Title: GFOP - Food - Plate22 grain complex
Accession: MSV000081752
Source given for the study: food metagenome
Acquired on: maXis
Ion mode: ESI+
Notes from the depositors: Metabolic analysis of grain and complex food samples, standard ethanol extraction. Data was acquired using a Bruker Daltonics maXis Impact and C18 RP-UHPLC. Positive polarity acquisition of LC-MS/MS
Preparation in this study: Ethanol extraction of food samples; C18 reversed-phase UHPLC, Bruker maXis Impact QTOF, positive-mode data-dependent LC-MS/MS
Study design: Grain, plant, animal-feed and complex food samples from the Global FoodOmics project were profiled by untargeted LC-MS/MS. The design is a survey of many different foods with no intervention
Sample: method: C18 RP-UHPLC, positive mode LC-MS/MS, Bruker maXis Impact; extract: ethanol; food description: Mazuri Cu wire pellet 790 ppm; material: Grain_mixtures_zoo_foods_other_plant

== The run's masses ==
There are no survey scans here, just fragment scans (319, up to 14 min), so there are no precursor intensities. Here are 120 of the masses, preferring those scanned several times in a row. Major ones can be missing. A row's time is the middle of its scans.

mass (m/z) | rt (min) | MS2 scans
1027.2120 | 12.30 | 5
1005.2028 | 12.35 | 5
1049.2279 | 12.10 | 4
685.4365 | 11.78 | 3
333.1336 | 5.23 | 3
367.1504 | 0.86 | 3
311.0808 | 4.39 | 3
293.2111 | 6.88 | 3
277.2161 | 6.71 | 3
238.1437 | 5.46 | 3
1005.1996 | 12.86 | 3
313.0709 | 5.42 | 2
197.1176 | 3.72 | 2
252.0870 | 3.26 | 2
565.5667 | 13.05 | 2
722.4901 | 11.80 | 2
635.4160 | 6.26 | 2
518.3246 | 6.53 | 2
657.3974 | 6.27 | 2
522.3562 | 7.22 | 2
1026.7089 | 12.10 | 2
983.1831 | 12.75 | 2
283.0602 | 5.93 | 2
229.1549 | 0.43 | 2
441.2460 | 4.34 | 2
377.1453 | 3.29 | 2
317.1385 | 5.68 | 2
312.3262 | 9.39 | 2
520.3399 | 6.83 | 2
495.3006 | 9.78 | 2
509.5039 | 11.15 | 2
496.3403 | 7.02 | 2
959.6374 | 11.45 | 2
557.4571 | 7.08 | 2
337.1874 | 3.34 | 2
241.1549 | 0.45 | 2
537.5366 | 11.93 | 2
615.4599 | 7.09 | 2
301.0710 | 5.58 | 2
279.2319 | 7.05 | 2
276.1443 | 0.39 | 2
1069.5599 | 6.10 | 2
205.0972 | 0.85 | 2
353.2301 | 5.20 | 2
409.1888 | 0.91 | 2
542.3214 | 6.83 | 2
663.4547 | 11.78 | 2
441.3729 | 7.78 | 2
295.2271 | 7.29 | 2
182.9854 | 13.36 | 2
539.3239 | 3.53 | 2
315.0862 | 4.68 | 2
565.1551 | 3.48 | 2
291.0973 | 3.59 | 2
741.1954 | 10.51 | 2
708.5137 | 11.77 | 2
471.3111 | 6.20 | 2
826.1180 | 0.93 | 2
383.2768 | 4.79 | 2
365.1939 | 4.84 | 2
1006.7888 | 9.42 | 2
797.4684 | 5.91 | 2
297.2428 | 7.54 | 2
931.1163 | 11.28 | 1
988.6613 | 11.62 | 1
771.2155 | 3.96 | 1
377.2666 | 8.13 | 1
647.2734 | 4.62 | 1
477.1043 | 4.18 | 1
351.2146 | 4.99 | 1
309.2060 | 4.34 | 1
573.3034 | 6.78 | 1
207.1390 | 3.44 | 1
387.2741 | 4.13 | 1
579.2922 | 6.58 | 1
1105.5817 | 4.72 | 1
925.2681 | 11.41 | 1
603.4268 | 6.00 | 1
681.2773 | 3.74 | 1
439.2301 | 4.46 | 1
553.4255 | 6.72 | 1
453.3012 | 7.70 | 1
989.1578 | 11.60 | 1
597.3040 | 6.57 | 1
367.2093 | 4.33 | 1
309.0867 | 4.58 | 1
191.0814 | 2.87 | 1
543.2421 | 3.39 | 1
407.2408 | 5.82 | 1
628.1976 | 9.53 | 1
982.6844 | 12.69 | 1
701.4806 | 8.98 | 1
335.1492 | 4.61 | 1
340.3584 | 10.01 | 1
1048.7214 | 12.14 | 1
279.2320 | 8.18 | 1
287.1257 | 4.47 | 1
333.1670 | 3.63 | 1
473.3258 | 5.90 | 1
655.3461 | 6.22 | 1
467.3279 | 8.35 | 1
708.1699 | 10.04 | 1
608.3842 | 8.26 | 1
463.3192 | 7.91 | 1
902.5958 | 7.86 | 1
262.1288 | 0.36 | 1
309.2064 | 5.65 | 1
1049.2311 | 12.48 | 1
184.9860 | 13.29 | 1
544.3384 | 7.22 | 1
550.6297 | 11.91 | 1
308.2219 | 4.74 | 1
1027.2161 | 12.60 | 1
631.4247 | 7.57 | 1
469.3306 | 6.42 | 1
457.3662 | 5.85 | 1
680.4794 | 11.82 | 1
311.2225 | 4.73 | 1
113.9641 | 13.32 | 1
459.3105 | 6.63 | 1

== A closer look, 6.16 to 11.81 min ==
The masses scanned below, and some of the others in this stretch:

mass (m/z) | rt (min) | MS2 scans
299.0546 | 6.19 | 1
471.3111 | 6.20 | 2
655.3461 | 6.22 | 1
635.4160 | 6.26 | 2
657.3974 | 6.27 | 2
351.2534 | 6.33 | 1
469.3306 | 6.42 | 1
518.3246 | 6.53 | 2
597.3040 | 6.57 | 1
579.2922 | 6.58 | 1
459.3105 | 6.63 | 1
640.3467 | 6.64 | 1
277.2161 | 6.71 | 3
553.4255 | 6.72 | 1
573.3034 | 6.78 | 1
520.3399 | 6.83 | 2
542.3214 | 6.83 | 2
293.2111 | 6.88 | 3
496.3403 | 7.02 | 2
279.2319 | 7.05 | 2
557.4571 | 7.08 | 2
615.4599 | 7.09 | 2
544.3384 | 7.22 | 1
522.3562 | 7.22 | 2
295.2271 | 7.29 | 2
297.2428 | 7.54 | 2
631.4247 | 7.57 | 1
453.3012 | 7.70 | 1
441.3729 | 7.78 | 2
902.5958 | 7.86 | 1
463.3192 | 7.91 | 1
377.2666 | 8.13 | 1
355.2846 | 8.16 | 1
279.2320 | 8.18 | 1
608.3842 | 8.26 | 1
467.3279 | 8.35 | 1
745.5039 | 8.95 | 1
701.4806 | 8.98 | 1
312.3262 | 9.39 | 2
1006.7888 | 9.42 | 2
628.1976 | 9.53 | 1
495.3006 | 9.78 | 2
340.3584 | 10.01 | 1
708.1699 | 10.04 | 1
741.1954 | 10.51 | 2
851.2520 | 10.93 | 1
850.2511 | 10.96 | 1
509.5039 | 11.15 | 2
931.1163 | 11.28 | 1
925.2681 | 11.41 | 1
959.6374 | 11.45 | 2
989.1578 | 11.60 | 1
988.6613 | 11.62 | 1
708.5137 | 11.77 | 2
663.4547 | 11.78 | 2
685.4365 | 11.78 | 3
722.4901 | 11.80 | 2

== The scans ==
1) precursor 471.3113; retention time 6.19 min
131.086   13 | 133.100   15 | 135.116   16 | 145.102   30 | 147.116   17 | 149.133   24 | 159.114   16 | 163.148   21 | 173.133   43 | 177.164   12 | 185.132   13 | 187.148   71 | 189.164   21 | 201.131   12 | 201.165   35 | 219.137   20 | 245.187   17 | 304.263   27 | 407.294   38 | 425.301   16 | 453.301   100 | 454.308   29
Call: The ion is C29H43O5+.
Peak formulas, by exact mass:
  131.086 = C10H11+
  135.116 = C10H15+
  145.102 = C11H13+
  149.133 = C11H17+
  163.148 = C12H19+
  173.133 = C13H17+
  177.164 = C13H21+
  187.148 = C14H19+
  189.164 = C14H21+
  201.165 = C15H21+
  407.294 = C28H39O2+
  453.301 = C29H41O4+
  454.308 = C29H42O4+•

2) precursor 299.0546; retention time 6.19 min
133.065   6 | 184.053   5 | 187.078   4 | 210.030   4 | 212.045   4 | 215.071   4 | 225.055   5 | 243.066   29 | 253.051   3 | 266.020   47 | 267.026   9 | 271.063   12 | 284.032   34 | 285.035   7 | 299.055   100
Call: Losses from the precursor: C2H2O3 to 225.055. Candidate ion formulas, none certain: C11H12ClN4O4+ 0.30; C8H15N2O8S+ 0.17. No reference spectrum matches.

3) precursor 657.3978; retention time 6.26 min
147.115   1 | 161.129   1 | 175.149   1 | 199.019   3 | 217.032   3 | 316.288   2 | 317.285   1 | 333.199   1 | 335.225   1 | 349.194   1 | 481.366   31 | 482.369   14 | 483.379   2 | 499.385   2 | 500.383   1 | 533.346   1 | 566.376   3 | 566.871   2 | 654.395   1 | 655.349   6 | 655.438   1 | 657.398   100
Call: Likely formula C36H58O9 ([M+Na]+, ion C36H58NaO9+). This scan alone may not settle the call.
Chance of each structure for C36H58O9 [M+Na]+:
  soyasapogenol B 3-O-beta-glucuronide, CC1(C)CC(O)C2(C)CCC3(C)C(=CCC4C5(C)CCC(OC6OC(C(=O)O)C(O)C(O)C6O)C(C)(CO)C5CCC43C)C2C1 10%
  something else 90%
Peak formulas, by exact mass:
  217.032 = C6H10NaO7+
  481.366 = C30H50NaO3+
  657.398 = precursor

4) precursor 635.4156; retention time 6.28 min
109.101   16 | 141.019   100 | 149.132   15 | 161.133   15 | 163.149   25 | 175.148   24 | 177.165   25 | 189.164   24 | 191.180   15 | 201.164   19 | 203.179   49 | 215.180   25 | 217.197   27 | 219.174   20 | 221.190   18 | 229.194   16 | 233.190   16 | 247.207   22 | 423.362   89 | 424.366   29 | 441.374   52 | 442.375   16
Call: Appears at about the same time as scan 3, and the two masses fit one molecule, C36H58O9, as [M+Na]+ there and [M+H]+ here. The ion is then C36H59O9+.
Chance of each structure for C36H58O9 [M+H]+:
  soyasapogenol B 3-O-beta-glucuronide, CC1(C)CC(O)C2(C)CCC3(C)C(=CCC4C5(C)CCC(OC6OC(C(=O)O)C(O)C(O)C6O)C(C)(CO)C5CCC43C)C2C1 17%
  something else 83%
Peak formulas, by exact mass:
  109.101 = C8H13+
  141.019 = C6H5O4+
  149.132 = C11H17+
  161.133 = C12H17+
  163.149 = C12H19+
  175.148 = C13H19+
  177.165 = C13H21+
  189.164 = C14H21+
  191.180 = C14H23+
  201.164 = C15H21+
  203.179 = C15H23+
  215.180 = C16H23+
  219.174 = C15H23O+
  221.190 = C15H25O+
  233.190 = C16H25O+
  423.362 = C30H47O+
  441.374 = C30H49O2+

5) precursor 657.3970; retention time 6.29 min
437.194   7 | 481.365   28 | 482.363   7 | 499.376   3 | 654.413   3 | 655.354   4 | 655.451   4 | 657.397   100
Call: Likely formula C36H58O9 ([M+Na]+, ion C36H58NaO9+).
Chance of each structure for C36H58O9 [M+Na]+:
  soyasapogenol B 3-O-beta-glucuronide, CC1(C)CC(O)C2(C)CCC3(C)C(=CCC4C5(C)CCC(OC6OC(C(=O)O)C(O)C(O)C6O)C(C)(CO)C5CCC43C)C2C1 10%
  something else 90%
Peak formulas, by exact mass:
  481.365 = C30H50NaO3+
  499.376 = C30H52NaO4+
  657.397 = precursor

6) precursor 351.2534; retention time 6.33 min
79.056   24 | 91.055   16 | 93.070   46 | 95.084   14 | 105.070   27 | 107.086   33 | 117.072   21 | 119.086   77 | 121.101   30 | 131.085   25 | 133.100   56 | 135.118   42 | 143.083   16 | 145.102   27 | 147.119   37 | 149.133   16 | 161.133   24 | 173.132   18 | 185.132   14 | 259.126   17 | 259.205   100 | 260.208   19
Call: Likely formula C21H34O4 ([M+H]+, ion C21H35O4+).
Peak formulas, by exact mass:
  91.055 = C7H7+
  93.070 = C7H9+
  105.070 = C8H9+
  107.086 = C8H11+
  119.086 = C9H11+
  121.101 = C9H13+
  131.085 = C10H11+
  135.118 = C10H15+
  145.102 = C11H13+
  149.133 = C11H17+
  161.133 = C12H17+
  173.132 = C13H17+
  259.205 = C18H27O+

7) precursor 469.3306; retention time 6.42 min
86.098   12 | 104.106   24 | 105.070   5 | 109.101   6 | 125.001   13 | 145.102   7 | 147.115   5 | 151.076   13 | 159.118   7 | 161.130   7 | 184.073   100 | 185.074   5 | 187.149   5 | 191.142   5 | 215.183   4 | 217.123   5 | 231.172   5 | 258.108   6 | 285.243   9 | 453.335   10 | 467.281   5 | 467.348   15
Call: By mass alone: 159.118 C12H15+, 151.076 C9H11O2+, 145.102 C11H13+, 109.101 C8H13+, 105.070 C8H9+. No confident formula. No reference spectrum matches.

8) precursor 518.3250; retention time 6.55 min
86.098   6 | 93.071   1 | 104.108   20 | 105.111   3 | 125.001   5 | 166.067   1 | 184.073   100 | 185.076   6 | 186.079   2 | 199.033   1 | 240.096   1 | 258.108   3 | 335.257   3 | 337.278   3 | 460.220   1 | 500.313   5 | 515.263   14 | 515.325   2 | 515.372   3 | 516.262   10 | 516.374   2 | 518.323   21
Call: Fragments are those of a lysophosphatidylcholine. Mass fits LPC 18:3, C26H48NO7P, as [M+H]+.
Peak formulas, by exact mass:
  104.108 = C5H14NO+
  125.001 = C2H6O4P+
  184.073 = C5H15NO4P+
  500.313 = C26H47NO6P+
  518.323 = precursor

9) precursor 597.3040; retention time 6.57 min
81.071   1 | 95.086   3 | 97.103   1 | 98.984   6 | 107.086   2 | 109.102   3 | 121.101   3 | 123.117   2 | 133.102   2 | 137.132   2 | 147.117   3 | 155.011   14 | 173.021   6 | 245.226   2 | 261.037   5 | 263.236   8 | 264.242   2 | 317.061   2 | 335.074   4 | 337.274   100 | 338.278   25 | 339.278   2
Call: Tentatively the lipid LPI 18:2 (C27H49O12P, [M+H]+).
Peak formulas, by exact mass:
  98.984 = H4O4P+
  155.011 = C3H8O5P+
  173.021 = C3H10O6P+
  337.274 = C21H37O3+

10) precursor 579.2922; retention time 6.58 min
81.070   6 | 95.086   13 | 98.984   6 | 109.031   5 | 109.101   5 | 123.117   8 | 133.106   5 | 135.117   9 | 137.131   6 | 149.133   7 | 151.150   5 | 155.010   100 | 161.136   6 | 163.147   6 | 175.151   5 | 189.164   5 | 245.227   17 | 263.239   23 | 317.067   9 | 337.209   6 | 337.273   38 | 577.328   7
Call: Elutes with scan 9, and together they fit one molecule, C27H49O12P, as [M+H]+ there and [M+H-H2O]+ here. That would make the ion C27H48O11P+.
Peak formulas, by exact mass:
  81.070 = C6H9+
  95.086 = C7H11+
  98.984 = H4O4P+
  109.101 = C8H13+
  123.117 = C9H15+
  135.117 = C10H15+
  149.133 = C11H17+
  155.010 = C3H8O5P+
  189.164 = C14H21+
  245.227 = C18H29+
  317.067 = C16H13O7+

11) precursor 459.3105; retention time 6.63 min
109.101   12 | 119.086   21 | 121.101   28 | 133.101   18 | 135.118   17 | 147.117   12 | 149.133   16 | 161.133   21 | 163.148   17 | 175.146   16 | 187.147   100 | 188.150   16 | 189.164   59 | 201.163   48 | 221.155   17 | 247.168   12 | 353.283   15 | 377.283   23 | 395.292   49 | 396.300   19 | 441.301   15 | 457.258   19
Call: Tentative composition C28H43O5+.

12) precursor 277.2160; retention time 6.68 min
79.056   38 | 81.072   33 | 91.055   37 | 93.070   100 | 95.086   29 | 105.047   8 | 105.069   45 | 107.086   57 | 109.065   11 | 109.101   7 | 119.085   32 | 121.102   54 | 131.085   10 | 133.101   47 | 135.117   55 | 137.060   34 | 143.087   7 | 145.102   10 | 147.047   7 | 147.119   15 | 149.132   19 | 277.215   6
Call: The ion is C18H29O2+.
Peak formulas, by exact mass:
  91.055 = C7H7+
  93.070 = C7H9+
  95.086 = C7H11+
  105.069 = C8H9+
  107.086 = C8H11+
  109.065 = C7H9O+
  109.101 = C8H13+
  119.085 = C9H11+
  121.102 = C9H13+
  131.085 = C10H11+
  133.101 = C10H13+
  135.117 = C10H15+
  137.060 = C8H9O2+
  143.087 = C11H11+
  145.102 = C11H13+
  149.132 = C11H17+
  277.215 = precursor

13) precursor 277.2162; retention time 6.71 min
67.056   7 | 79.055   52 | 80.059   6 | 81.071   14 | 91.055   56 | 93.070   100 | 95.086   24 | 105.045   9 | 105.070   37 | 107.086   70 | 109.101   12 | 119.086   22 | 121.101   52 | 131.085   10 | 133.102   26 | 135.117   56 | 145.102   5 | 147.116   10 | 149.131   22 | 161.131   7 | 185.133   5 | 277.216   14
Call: The ion is C18H29O2+.
Peak formulas, by exact mass:
  79.055 = C6H7+
  91.055 = C7H7+
  93.070 = C7H9+
  95.086 = C7H11+
  105.070 = C8H9+
  107.086 = C8H11+
  109.101 = C8H13+
  119.086 = C9H11+
  121.101 = C9H13+
  133.102 = C10H13+
  135.117 = C10H15+
  145.102 = C11H13+
  277.216 = precursor

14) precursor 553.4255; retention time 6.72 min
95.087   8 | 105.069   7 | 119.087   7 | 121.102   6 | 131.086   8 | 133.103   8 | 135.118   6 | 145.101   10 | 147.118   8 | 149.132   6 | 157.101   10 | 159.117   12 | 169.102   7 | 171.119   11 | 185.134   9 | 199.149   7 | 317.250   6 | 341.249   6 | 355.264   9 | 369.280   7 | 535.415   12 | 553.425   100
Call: Tentative composition C36H57O4+.
Peak formulas, by exact mass:
  121.102 = C9H13+
  131.086 = C10H11+
  145.101 = C11H13+
  147.118 = C11H15+
  149.132 = C11H17+
  157.101 = C12H13+
  159.117 = C12H15+
  169.102 = C13H13+
  185.134 = C14H17+
  199.149 = C15H19+
  341.249 = C23H33O2+
  355.264 = C24H35O2+
  369.280 = C25H37O2+
  535.415 = C36H55O3+
  553.425 = precursor

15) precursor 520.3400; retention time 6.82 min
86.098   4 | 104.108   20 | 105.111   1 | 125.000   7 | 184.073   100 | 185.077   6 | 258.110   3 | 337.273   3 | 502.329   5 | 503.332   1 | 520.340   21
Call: Level 3: LPC 18:2 | C26H50NO7P | [M+H]+.
Peak formulas, by exact mass:
  104.108 = C5H14NO+
  125.000 = C2H6O4P+
  184.073 = C5H15NO4P+
  502.329 = C26H49NO6P+
  520.340 = precursor

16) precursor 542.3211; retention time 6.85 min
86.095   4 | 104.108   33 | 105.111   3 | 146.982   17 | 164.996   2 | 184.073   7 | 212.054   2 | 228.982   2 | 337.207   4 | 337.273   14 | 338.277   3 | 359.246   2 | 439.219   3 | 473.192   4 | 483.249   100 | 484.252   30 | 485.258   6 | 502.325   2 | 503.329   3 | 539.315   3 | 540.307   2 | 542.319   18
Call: Comes out with scan 15, and the two masses fit one molecule, C26H50NO7P, as [M+H]+ there and [M+Na]+ here. That would make the ion C26H50NNaO7P+.
Peak formulas, by exact mass:
  104.108 = C5H14NO+
  146.982 = C2H5NaO4P+
  337.273 = C19H38NaO3+
  483.249 = C23H41NaO7P+
  542.319 = precursor

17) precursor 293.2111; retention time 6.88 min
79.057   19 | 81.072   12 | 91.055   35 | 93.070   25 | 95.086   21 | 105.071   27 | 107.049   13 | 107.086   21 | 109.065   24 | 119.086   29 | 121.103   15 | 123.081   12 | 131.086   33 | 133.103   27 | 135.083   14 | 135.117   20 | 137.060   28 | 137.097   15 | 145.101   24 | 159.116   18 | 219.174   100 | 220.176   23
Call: The ion is C18H29O3+.
Peak formulas, by exact mass:
  91.055 = C7H7+
  93.070 = C7H9+
  95.086 = C7H11+
  105.071 = C8H9+
  107.049 = C7H7O+
  107.086 = C8H11+
  109.065 = C7H9O+
  119.086 = C9H11+
  123.081 = C8H11O+
  131.086 = C10H11+
  135.117 = C10H15+
  137.060 = C8H9O2+
  137.097 = C9H13O+
  145.101 = C11H13+
  219.174 = C15H23O+

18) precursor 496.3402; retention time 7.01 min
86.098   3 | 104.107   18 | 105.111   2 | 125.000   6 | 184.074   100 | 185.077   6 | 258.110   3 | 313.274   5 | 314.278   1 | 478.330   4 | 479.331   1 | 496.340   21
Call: lysophosphatidylcholine; LPC 16:0; C24H50NO7P; [M+H]+. Branching and the place of the chain on the backbone are not determined.
Peak formulas, by exact mass:
  104.107 = C5H14NO+
  125.000 = C2H6O4P+
  184.074 = C5H15NO4P+
  313.274 = C19H37O3+
  478.330 = C24H49NO6P+
  496.340 = precursor

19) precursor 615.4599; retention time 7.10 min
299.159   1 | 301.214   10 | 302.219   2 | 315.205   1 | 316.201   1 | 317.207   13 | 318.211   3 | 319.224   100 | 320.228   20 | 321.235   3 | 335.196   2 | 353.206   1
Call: The ion is C36H64NaO6+. Likely class: Fatty Acyls.
Peak formulas, by exact mass:
  301.214 = C18H30NaO2+
  319.224 = C18H32NaO3+

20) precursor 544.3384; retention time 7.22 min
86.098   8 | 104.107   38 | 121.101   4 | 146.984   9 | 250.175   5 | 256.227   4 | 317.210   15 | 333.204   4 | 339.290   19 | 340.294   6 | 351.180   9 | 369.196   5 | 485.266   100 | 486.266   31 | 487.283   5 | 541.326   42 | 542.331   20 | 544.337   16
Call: Likely formula C26H52NO7P ([M+Na]+, ion C26H52NNaO7P+). Likely class: Glycerophospholipids.
Peak formulas, by exact mass:
  104.107 = C5H14NO+
  121.101 = C9H13+
  146.984 = C4H4O4P+
  339.290 = C21H39O3+
  485.266 = C23H43NaO7P+

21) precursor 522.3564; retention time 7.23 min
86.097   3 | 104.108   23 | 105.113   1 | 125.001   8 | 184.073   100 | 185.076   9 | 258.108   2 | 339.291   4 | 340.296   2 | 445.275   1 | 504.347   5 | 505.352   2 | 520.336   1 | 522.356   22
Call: Comes out with scan 20, and together they fit one molecule, C26H52NO7P, as [M+Na]+ there and [M+H]+ here. [M+H]+ of LPC 18:1, C26H52NO7P (rule-based lipid annotation).
Peak formulas, by exact mass:
  104.108 = C5H14NO+
  125.001 = C2H6O4P+
  184.073 = C5H15NO4P+
  504.347 = C26H51NO6P+
  522.356 = precursor

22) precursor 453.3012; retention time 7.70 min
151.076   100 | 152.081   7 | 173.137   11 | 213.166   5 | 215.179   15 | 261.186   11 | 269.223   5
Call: By mass alone: 151.076 C9H11O2+. Candidate ion formulas, none certain: C29H41O4+ 0.18. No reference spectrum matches.

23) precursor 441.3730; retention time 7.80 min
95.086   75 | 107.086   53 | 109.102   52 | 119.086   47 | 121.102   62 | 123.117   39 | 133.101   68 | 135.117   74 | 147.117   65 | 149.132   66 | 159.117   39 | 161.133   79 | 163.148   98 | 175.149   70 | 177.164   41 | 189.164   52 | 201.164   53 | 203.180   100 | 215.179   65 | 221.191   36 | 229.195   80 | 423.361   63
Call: Soyaspongenol C, C30H48O2, [M+H]+, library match (level 2). SMILES CC1(C)C=CC2(C)CCC3(C)C(=CCC4C5(C)CCC(O)C(C)(CO)C5CCC43C)C2C1 Regioisomers cannot be ruled out by MS2. Belongs to Lipids and lipid-like molecules / Prenol lipids.
Peak formulas, by exact mass:
  95.086 = C7H11+
  107.086 = C8H11+
  109.102 = C8H13+
  119.086 = C9H11+
  121.102 = C9H13+
  123.117 = C9H15+
  133.101 = C10H13+
  135.117 = C10H15+
  147.117 = C11H15+
  149.132 = C11H17+
  159.117 = C12H15+
  161.133 = C12H17+
  163.148 = C12H19+
  175.149 = C13H19+
  177.164 = C13H21+
  189.164 = C14H21+
  201.164 = C15H21+
  203.180 = C15H23+
  215.179 = C16H23+
  221.191 = C15H25O+
  229.195 = C17H25+

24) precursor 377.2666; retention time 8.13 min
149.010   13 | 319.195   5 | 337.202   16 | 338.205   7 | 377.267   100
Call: The ion is C21H38NaO4+. Another ion of the same compound would help confirm this.

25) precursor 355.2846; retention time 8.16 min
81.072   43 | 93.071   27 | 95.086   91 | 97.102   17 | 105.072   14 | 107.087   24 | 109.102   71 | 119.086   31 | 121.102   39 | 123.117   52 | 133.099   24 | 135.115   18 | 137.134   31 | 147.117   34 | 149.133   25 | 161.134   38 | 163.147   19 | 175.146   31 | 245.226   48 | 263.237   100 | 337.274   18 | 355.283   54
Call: Lipid MG 18:2 (C21H38O4, [M+H]+), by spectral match. Belongs to monoacylglycerol.
Peak formulas, by exact mass:
  93.071 = C7H9+
  95.086 = C7H11+
  97.102 = C7H13+
  109.102 = C8H13+
  119.086 = C9H11+
  121.102 = C9H13+
  123.117 = C9H15+
  147.117 = C11H15+
  149.133 = C11H17+
  263.237 = C18H31O+
  337.274 = C21H37O3+
  355.283 = precursor

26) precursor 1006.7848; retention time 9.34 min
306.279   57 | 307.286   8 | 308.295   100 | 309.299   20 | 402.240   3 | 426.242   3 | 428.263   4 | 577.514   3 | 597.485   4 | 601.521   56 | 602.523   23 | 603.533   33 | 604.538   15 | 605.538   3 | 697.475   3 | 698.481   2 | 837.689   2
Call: Likely formula C59H108NO9P ([M+H]+, ion C59H109NO9P+).
Chance of each structure for C59H108NO9P [M+H]+:
  CCCCCC=CCC=CCCCCCCCC(=O)OC(COC(=O)CCCCCCCC=CCCCCCCCC)COP(=O)(O)OCCNC(=O)CCCCCCCC=CCCCCCCCC 26%
  CCCC=CCC=CCCCCCCCC(=O)OCC(COP(=O)(O)OCCNC(=O)CCCCCCCC=CCCCCCCCC)OC(=O)CCCCCCCCCC=CCCCCCCCC 3%
  something else 71%
Peak formulas, by exact mass:
  308.295 = C20H38NO+
  601.521 = C39H69O4+

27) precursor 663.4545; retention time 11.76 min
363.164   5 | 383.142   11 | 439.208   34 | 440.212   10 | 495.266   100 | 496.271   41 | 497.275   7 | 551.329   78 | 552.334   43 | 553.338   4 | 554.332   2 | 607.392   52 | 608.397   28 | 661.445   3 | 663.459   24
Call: Level 2: Tris(2,4-di-tert-butylphenyl)phosphate | C42H63O4P | [M+H]+ | CC(C)(C)c1ccc(OP(=O)(Oc2ccc(C(C)(C)C)cc2C(C)(C)C)Oc2ccc(C(C)(C)C)cc2C(C)(C)C)c(C(C)(C)C)c1. Belongs to Organic phosphoric acids and derivatives.
Peak formulas, by exact mass:
  383.142 = C22H24O4P+
  495.266 = C30H40O4P+
  551.329 = C34H48O4P+
  607.392 = C38H56O4P+
  663.459 = precursor

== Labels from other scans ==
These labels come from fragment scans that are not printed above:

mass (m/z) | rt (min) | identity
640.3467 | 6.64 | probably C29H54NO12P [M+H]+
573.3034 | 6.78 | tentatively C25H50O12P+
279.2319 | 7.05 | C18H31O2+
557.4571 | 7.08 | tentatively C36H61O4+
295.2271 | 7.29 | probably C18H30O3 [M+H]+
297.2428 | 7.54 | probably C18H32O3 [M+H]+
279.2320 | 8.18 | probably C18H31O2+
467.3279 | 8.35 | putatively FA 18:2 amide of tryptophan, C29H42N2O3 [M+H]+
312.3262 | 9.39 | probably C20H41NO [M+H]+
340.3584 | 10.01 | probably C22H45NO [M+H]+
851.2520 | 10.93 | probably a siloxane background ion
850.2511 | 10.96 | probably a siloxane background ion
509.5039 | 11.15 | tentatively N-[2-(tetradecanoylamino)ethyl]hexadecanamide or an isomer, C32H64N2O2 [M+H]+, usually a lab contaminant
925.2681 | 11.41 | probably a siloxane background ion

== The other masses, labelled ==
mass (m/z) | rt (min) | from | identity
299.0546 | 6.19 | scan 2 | unlabelled
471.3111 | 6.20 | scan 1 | C29H43O5+
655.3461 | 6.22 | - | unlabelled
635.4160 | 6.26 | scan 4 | probably C36H58O9 [M+H]+
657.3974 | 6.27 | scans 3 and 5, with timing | probably [M+Na]+ of the molecule that gives 635.4160 (C36H58O9)
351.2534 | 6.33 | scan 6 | probably C21H34O4 [M+H]+
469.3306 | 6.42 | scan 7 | unlabelled
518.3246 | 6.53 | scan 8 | LPC 18:3, C26H48NO7P [M+H]+
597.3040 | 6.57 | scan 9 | tentatively LPI 18:2, C27H49O12P [M+H]+
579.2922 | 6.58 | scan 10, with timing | probably [M+H-H2O]+ of the molecule that gives 597.3040 (tentatively LPI 18:2)
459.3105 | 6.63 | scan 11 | tentatively C28H43O5+
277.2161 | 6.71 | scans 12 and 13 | C18H29O2+
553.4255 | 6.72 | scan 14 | tentatively C36H57O4+
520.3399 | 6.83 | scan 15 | LPC 18:2, C26H50NO7P [M+H]+
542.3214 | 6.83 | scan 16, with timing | probably [M+Na]+ of the molecule that gives 520.3399 (LPC 18:2)
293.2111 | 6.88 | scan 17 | C18H29O3+
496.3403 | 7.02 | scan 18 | LPC 16:0, C24H50NO7P [M+H]+
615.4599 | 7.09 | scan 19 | C36H64NaO6+
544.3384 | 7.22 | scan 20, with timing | probably [M+Na]+ of the molecule that gives 522.3562 (LPC 18:1)
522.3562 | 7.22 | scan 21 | LPC 18:1, C26H52NO7P [M+H]+
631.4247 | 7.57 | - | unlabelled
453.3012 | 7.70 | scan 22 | unlabelled
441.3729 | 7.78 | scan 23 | putatively Soyaspongenol C, C30H48O2 [M+H]+
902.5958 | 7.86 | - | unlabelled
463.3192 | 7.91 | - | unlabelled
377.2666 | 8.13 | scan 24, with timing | probably [M+Na]+ of the molecule that gives 355.2846 (putatively MG 18:2)
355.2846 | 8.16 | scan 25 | putatively MG 18:2, C21H38O4 [M+H]+
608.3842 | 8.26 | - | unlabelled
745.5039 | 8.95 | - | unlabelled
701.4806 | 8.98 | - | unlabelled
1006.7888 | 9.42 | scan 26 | probably C59H108NO9P [M+H]+
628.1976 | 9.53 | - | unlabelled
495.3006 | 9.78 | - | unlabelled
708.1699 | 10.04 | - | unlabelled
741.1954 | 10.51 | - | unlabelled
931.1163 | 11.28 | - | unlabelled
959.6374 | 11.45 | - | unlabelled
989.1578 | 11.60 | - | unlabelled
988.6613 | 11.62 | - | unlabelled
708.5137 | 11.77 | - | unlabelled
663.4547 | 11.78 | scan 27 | putatively Tris(2,4-di-tert-butylphenyl)phosphate, C42H63O4P [M+H]+, usually a lab contaminant
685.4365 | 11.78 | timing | probably [M+Na]+ of the molecule that gives 663.4547 (putatively Tris(2,4-di-tert-butylphenyl)phosphate), usually a lab contaminant
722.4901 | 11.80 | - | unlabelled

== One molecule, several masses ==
- At 6.26 min, 2 masses probably come from one molecule, C36H58O9: 635.4160 [M+H]+ and 657.3974 [M+Na]+.
- At 6.57 min, 2 masses probably come from one molecule, tentatively LPI 18:2 (C27H49O12P): 597.3040 [M+H]+ and 579.2922 [M+H-H2O]+.
- At 6.83 min, 2 masses probably come from one molecule, LPC 18:2 (C26H50NO7P): 520.3399 [M+H]+ and 542.3214 [M+Na]+.
- At 7.22 min, 2 masses probably come from one molecule, LPC 18:1 (C26H52NO7P): 522.3562 [M+H]+ and 544.3384 [M+Na]+.
- At 8.16 min, 2 masses probably come from one molecule, putatively MG 18:2 (C21H38O4): 355.2846 [M+H]+ and 377.2666 [M+Na]+.
- At 11.78 min, 2 masses probably come from one molecule, putatively Tris(2,4-di-tert-butylphenyl)phosphate (C42H63O4P), usually a lab contaminant: 663.4547 [M+H]+ and 685.4365 [M+Na]+.